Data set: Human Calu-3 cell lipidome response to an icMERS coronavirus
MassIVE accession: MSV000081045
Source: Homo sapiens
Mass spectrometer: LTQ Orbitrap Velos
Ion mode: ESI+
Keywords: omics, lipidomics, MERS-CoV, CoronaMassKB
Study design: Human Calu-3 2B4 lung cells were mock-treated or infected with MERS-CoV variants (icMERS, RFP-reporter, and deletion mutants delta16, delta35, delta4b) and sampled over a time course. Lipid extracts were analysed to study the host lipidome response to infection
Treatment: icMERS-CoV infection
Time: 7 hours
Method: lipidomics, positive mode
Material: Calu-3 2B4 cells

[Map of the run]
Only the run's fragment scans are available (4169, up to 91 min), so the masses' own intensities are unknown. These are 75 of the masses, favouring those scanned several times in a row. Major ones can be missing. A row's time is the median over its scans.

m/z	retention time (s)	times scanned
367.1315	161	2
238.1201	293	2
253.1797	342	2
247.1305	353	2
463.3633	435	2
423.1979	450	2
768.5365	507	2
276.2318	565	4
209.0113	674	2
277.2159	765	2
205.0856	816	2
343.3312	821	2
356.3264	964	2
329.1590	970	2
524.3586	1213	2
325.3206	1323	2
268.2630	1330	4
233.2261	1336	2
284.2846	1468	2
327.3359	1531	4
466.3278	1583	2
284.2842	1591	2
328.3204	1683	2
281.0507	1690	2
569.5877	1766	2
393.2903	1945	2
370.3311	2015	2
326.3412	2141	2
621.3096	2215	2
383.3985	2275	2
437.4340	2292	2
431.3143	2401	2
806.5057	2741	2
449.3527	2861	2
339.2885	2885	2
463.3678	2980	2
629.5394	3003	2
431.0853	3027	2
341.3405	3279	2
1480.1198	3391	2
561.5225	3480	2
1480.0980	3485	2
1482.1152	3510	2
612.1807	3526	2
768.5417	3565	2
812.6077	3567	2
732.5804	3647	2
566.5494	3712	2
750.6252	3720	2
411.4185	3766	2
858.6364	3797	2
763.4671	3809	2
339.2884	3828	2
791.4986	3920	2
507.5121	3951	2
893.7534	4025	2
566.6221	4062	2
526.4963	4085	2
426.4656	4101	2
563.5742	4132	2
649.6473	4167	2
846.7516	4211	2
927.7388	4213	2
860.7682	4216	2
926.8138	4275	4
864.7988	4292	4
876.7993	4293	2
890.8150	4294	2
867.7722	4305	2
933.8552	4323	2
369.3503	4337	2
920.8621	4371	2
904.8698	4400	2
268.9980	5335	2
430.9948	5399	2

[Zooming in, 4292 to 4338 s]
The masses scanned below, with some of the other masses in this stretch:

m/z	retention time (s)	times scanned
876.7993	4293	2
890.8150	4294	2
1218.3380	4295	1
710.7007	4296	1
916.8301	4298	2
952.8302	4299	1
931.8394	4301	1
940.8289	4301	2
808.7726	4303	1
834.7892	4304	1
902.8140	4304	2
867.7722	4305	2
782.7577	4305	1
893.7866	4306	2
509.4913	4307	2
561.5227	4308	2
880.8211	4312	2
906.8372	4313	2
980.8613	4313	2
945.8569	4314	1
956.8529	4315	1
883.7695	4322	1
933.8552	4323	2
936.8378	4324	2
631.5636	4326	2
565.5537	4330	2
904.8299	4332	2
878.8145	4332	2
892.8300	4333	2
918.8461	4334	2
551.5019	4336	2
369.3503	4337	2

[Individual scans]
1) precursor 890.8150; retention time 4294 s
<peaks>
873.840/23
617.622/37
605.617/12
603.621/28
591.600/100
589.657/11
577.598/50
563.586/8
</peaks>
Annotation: Tentative composition C56H108NO6+. A better scan would help confirm this.

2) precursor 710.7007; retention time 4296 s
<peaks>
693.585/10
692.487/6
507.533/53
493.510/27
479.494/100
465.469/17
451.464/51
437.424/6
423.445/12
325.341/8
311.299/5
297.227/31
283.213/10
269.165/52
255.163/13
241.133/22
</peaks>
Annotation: Tentative composition C45H92NO4+. A better scan would help confirm this.

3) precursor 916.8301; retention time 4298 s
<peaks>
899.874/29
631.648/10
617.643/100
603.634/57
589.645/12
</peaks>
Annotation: The ion is C58H110NO6+. A better scan would help confirm this. Confidence 0.94.

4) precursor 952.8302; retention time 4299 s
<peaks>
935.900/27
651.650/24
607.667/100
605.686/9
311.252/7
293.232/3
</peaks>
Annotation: Tentative composition C61H110NO6+.

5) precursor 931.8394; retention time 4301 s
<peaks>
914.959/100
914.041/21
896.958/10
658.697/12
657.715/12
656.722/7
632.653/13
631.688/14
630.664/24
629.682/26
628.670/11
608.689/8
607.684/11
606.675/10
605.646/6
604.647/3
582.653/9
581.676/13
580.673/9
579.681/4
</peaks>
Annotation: Tentative composition C58H111N2O6+. This ion alone may not settle the call.

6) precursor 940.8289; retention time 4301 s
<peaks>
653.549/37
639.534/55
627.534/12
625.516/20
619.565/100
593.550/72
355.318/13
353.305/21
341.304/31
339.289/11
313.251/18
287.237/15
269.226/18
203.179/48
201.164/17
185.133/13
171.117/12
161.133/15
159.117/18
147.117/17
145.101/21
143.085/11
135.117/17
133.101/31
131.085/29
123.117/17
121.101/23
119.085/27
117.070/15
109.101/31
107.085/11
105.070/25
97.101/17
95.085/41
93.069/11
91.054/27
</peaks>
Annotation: Assigned product ions: 639.534 C42H71O4+, 619.565 C40H75O4+, 593.550 C38H73O4+, 203.179 C15H23+. triacylglycerol; TG 57:5; C60H106O6; [M+NH4]+.

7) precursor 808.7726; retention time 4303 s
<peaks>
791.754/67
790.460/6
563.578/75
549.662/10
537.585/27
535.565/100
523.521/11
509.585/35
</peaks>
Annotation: Tentative composition C51H102NO5+.

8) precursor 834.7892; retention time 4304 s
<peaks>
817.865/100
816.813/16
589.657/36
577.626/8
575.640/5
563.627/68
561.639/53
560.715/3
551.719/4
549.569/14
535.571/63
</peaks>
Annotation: Tentative composition C53H104NO5+.

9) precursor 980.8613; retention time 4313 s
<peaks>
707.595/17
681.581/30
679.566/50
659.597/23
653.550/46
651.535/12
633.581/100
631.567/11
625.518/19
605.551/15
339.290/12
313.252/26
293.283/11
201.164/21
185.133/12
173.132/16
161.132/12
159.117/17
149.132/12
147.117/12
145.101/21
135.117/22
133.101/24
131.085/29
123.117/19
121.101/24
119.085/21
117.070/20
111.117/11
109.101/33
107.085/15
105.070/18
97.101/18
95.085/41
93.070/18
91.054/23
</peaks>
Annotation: Fragment formulas: 681.581 C45H77O4+, 679.566 C45H75O4+, 653.550 C43H73O4+, 633.581 C41H77O4+, 109.101 C8H13+, 95.085 C7H11+. Level 3: TG 60:6 | C63H110O6 | [M+NH4]+.

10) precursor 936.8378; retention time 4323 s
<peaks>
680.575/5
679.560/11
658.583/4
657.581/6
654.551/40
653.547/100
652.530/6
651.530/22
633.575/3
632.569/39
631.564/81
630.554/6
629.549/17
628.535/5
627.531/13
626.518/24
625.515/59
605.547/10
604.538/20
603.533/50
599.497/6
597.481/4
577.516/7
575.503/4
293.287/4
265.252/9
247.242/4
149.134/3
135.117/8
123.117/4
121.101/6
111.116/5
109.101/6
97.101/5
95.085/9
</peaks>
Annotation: Assigned ions: 653.547 C43H73O4+, 631.564 C41H75O4+, 603.533 C39H71O4+. Tentative composition C61H110NO5+.

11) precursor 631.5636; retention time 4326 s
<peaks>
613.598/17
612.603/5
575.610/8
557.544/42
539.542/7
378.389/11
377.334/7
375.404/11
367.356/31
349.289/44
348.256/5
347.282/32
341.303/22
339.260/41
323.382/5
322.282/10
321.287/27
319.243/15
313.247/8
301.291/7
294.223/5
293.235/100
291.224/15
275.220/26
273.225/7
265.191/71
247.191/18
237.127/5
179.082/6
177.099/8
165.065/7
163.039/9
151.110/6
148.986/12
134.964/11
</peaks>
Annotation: Assigned product ions: 367.356 C24H47O2+, 275.220 C15H31O4+. Tentative composition C41H75O4+.

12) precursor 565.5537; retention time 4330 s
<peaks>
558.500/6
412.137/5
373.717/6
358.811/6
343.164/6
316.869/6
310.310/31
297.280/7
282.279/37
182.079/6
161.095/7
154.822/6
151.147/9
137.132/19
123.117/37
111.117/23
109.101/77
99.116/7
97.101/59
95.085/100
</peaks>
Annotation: Ranked ion formulas (unconfirmed): C37H73O3+ 0.82. The first would be C37H72O3 as [M+H]+. Assuming C37H73O3+: fragment formulas: 109.101 C8H13+, 95.085 C7H11+.

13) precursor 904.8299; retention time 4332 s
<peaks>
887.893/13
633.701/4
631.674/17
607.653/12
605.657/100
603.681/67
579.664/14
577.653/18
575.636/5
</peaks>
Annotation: C57H110NO6+; most likely C57H106O6 as [M+NH4]+. No structure assigned. A better scan would help confirm this. Confidence 0.93.

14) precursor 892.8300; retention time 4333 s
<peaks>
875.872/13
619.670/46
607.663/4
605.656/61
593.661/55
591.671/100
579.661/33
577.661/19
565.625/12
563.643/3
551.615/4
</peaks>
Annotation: Peaks explained: 605.656 C42H85O+, 593.661 C41H85O+, 577.661 C41H85+. Tentative composition C56H110NO6+.

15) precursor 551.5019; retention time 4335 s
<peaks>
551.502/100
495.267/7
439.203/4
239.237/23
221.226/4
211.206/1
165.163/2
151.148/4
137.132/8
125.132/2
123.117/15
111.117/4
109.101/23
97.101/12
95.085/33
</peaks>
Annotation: Peaks explained: 239.237 C16H31O+, 109.101 C8H13+, 95.085 C7H11+. The ion is C35H67O4+. Confidence 1.00.

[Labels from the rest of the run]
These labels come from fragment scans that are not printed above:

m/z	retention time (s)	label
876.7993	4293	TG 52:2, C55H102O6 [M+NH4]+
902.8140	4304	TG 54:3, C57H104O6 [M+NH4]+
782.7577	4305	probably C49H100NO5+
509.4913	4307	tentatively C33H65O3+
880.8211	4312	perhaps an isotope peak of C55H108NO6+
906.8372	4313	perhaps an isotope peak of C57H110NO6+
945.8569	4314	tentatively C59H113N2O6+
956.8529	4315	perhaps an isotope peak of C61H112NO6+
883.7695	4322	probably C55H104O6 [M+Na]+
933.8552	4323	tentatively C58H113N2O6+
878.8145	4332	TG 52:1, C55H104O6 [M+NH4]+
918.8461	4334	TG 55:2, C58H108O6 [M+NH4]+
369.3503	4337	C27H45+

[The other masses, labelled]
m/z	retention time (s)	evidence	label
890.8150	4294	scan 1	tentatively C56H108NO6+
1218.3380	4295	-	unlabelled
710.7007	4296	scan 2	tentatively C45H92NO4+
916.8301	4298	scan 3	probably C58H110NO6+
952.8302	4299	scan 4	tentatively C61H110NO6+
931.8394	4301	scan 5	tentatively C58H111N2O6+
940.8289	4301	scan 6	TG 57:5, C60H106O6 [M+NH4]+
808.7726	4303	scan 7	tentatively C51H102NO5+
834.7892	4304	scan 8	tentatively C53H104NO5+
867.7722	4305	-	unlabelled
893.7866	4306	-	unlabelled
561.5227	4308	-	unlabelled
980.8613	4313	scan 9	TG 60:6, C63H110O6 [M+NH4]+
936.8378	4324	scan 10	tentatively C61H110NO5+
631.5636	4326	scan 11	tentatively C41H75O4+
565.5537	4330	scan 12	unlabelled
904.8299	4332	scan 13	probably C57H106O6 [M+NH4]+
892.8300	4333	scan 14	tentatively C56H110NO6+
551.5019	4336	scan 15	C35H67O4+